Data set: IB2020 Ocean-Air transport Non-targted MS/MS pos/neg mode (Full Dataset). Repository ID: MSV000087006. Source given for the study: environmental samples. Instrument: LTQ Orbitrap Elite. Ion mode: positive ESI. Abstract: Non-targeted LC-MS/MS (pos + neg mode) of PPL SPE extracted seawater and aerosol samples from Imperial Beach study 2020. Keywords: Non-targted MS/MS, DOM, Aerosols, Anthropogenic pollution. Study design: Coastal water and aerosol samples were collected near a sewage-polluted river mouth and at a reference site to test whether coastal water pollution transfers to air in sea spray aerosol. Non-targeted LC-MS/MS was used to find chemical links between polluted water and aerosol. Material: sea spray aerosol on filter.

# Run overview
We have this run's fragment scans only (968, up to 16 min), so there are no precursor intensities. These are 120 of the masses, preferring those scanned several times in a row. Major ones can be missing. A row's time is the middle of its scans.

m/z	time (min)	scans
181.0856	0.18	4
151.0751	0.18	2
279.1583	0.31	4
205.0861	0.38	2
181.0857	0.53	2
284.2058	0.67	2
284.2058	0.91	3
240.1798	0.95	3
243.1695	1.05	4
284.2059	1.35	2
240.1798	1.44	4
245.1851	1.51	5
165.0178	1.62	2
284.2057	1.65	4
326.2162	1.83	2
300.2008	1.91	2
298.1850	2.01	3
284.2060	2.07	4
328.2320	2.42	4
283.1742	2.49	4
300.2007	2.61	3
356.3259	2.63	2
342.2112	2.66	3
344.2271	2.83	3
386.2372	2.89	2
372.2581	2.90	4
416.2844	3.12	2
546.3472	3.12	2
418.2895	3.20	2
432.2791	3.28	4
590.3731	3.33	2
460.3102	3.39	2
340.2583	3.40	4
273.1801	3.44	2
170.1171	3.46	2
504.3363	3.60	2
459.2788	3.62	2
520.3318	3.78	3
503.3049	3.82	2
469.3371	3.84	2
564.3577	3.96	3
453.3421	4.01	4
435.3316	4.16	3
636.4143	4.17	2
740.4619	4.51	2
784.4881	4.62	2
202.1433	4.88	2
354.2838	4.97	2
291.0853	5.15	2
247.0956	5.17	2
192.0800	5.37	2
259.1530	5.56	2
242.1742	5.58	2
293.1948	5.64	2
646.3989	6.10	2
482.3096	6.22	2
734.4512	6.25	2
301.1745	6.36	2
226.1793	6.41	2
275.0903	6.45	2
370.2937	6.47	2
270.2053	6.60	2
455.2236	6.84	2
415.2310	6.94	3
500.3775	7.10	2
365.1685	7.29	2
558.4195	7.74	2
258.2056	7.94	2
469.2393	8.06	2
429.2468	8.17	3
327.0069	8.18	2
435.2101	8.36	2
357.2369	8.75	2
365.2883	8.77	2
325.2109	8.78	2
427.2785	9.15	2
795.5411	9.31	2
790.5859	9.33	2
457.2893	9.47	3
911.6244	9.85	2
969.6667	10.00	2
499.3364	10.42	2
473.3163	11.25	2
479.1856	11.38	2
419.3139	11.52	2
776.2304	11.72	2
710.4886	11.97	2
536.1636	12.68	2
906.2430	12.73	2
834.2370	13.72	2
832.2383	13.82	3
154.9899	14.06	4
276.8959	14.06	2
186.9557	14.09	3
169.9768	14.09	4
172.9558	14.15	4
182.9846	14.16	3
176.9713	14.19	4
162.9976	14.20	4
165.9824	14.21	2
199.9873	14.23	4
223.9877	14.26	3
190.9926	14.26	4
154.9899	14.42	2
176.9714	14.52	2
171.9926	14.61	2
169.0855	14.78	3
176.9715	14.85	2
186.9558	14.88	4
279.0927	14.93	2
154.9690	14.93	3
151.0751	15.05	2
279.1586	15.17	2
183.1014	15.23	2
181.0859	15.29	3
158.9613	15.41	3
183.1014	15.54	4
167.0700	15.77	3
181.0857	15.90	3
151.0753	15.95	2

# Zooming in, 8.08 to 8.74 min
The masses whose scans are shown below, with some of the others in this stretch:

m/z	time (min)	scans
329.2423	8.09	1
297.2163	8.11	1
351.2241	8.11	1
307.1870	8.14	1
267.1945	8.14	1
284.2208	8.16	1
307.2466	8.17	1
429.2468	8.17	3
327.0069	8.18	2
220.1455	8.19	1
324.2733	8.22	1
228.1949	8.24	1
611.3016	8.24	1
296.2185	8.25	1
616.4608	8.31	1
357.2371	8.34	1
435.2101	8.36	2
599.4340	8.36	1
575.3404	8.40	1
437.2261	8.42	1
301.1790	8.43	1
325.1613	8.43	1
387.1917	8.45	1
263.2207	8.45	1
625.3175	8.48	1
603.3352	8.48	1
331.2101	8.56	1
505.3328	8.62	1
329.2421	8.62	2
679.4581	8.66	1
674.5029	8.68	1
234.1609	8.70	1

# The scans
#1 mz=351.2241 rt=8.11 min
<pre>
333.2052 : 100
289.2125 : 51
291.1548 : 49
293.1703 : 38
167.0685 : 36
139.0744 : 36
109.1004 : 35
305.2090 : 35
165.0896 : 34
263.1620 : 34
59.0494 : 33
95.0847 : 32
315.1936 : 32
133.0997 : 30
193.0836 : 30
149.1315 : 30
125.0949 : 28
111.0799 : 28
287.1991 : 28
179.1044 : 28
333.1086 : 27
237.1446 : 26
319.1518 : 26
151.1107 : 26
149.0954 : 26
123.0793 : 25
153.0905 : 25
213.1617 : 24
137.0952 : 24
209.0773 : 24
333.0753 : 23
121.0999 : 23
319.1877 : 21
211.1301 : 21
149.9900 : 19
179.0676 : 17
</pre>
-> By mass alone: 151.1107 C10H15O+, 149.1315 C11H17+, 111.0799 C7H11O+, 109.1004 C8H13+, 95.0847 C7H11+.

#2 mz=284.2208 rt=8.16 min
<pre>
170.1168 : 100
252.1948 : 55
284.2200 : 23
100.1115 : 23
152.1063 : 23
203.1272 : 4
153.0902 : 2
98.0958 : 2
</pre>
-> Likely formula C16H29NO3 ([M+H]+, ion C16H30NO3+). Estimated probability 0.97. Class: Fatty Acyls.

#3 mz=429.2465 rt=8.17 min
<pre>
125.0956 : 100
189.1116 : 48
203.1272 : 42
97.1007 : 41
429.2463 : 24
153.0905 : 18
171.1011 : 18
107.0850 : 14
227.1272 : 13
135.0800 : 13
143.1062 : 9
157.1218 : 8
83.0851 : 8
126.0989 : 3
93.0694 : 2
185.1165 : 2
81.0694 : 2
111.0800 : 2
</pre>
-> The ion is C22H37O8+. Estimated probability 1.00.

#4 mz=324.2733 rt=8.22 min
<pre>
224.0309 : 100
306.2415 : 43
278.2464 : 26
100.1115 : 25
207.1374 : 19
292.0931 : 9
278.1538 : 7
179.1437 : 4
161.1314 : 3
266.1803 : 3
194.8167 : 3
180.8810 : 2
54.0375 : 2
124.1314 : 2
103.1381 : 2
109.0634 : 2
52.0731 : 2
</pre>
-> Tentative composition C16H38NO5+. This ion alone may not settle the call.

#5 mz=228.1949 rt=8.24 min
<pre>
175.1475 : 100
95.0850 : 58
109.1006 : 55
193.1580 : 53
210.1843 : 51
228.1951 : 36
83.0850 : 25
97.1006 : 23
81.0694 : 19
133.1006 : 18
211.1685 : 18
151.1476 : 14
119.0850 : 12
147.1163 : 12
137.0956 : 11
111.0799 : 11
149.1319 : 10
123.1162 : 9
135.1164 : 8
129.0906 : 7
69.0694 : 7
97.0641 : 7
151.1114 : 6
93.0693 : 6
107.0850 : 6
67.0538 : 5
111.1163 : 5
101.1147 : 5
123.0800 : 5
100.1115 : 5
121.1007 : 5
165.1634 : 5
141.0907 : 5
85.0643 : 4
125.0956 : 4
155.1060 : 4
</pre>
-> The ion is C13H26NO2+. Estimated probability 1.00. Class: Fatty Acyls.

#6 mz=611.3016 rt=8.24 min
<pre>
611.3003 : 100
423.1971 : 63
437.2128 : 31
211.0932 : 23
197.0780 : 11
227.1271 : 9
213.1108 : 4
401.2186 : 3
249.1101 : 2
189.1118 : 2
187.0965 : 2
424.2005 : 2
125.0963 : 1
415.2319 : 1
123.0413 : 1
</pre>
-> The ion is C29H48NaO12+. Estimated probability 0.98.

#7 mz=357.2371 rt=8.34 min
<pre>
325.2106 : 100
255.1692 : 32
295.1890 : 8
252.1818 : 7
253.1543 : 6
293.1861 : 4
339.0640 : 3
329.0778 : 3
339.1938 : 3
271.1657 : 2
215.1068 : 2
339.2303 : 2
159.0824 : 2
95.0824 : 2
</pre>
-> The ion is C18H33N2O5+. Estimated probability 0.97.

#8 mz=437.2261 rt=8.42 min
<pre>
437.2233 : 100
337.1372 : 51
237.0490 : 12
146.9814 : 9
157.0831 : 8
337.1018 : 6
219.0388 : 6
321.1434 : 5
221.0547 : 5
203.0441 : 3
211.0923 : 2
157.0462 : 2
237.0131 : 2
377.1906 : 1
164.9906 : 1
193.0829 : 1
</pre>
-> Likely formula C18H39O8P ([M+Na]+, ion C18H39NaO8P+). Estimated probability 0.93. Class: Organic phosphoric acids and derivatives.
Chance of each structure for C18H39O8P [M+Na]+:
  bis(2-butoxyethyl) 2-(4-hydroxybutoxy)ethyl phosphate, CCCCOCCOP(=O)(OCCOCCCC)OCCOCCCCO 36%
  bis(2-butoxyethyl) 2-(3-hydroxybutoxy)ethyl phosphate, CCCCOCCOP(=O)(OCCOCCCC)OCCOCCC(C)O 25%
  bis(2-butoxyethyl) 2-(2-hydroxybutoxy)ethyl phosphate, CCCCOCCOP(=O)(OCCOCCCC)OCCOCC(O)CC (in silico) 4%
  not listed 35%

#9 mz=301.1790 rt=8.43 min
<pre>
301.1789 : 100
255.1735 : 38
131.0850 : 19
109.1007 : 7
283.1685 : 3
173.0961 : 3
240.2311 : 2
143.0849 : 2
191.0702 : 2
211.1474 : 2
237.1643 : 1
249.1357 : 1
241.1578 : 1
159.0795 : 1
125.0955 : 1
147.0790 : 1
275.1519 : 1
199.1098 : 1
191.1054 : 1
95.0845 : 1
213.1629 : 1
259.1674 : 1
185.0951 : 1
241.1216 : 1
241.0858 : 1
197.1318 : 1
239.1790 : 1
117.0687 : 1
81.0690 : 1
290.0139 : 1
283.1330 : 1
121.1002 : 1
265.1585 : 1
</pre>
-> The ion is C19H25O3+. Estimated probability 1.00.

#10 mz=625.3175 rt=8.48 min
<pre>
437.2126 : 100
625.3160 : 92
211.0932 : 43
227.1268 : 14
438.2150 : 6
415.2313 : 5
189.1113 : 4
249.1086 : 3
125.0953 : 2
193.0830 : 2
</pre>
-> Tentative composition C30H50NaO12+.

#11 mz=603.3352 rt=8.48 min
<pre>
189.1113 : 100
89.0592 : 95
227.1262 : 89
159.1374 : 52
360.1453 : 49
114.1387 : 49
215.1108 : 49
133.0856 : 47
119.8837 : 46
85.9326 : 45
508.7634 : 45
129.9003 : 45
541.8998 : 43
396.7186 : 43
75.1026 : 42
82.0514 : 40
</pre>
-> Tentative composition C30H51O12+. This scan alone may not settle the call.

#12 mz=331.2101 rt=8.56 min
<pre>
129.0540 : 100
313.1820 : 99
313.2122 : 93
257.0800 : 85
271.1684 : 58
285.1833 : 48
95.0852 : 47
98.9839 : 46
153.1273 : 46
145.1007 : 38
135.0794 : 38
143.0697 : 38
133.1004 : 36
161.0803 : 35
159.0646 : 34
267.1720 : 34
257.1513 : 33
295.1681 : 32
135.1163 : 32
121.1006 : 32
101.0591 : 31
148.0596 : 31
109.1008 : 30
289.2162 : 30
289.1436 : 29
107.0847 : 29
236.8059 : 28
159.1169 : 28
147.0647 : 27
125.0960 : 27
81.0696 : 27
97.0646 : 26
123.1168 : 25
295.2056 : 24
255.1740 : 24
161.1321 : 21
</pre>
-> Tentative composition C17H31O6+. This ion alone may not settle the call. Estimated probability 0.57.

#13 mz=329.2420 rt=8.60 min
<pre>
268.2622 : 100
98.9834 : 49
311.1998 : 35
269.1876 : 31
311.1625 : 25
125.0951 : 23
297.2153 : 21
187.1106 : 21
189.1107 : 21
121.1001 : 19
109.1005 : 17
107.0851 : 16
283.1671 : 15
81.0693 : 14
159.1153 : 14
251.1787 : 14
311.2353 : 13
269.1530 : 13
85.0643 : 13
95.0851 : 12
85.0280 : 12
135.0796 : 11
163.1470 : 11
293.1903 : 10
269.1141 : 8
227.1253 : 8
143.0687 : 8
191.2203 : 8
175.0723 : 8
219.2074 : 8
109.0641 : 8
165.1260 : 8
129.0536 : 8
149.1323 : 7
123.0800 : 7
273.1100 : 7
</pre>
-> Mass differences fit CH4O to 297.2153. The ion is C17H33N2O4+. This scan alone may not settle the call.

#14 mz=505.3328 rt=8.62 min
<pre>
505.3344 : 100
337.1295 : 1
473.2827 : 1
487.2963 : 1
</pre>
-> The ion is C24H50NaO9+. This ion alone may not settle the call.

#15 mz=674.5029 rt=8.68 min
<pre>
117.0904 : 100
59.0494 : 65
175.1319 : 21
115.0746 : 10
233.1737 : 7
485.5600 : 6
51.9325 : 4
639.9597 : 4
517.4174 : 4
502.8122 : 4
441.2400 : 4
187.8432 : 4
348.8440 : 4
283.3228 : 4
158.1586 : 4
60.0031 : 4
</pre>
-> PPG (11), CC(O)COC(C)COC(C)COC(C)COC(C)COC(C)COC(C)COC(C)COC(C)COC(C)COC(C)CO; C33H68O12, [M+NH4]+. No standard was run. Estimated probability 0.90. Class: Organooxygen compounds.
Chance of each structure for C33H68O12 [M+NH4]+:
  PPG (11), CC(O)COC(C)COC(C)COC(C)COC(C)COC(C)COC(C)COC(C)COC(C)COC(C)COC(C)CO 90%
  not listed 10%

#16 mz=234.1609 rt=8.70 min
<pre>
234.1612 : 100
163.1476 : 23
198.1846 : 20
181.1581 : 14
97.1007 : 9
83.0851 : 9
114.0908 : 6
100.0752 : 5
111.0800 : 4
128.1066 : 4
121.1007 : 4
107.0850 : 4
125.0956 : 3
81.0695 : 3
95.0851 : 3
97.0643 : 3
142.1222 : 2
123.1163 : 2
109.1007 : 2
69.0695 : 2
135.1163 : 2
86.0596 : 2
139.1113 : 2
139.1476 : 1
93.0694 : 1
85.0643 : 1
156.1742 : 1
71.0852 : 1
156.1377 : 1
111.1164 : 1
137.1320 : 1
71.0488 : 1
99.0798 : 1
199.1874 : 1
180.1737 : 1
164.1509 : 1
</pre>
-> Mass differences fit HCl to 198.1846. Tentative composition C12H25ClNO+. Estimated probability 0.79.

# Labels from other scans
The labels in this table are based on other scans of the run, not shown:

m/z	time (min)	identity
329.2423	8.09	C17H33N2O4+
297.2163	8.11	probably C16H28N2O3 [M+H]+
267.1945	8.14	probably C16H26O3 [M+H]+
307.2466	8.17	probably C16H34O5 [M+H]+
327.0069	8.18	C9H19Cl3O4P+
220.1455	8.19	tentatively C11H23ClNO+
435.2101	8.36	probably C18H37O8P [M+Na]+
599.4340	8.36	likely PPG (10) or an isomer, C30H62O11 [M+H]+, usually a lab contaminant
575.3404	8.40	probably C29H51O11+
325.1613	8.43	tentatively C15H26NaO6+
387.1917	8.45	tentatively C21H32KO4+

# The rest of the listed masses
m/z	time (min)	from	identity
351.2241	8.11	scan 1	unassigned
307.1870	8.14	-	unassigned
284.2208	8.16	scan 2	probably C16H29NO3 [M+H]+
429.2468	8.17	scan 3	C22H37O8+
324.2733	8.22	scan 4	tentatively C16H38NO5+
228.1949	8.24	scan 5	C13H26NO2+
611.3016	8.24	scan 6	C29H48NaO12+
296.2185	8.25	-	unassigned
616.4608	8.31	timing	probably [M+NH4]+ of the molecule that gives 599.4340 (likely PPG (10) or an isomer), usually a lab contaminant
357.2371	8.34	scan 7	C18H33N2O5+
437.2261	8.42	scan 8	probably C18H39O8P [M+Na]+
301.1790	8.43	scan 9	C19H25O3+
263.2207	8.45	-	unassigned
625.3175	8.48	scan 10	tentatively C30H50NaO12+
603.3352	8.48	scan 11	tentatively C30H51O12+
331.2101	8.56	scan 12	tentatively C17H31O6+
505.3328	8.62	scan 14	probably C24H50NaO9+
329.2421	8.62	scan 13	probably C17H33N2O4+
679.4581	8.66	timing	probably [M+Na]+ of the molecule that gives 674.5029 (PPG (11)), usually a lab contaminant
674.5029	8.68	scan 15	PPG (11), C33H68O12 [M+NH4]+, usually a lab contaminant
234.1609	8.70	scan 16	tentatively C12H25ClNO+

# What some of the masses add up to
- At 8.36 min, 2 masses probably come from one molecule, likely PPG (10) or an isomer (C30H62O11), usually a lab contaminant: 599.4340 [M+H]+ and 616.4608 [M+NH4]+.
- At 8.68 min, 2 masses probably come from one molecule, PPG (11) (C33H68O12), usually a lab contaminant: 674.5029 [M+NH4]+ and 679.4581 [M+Na]+.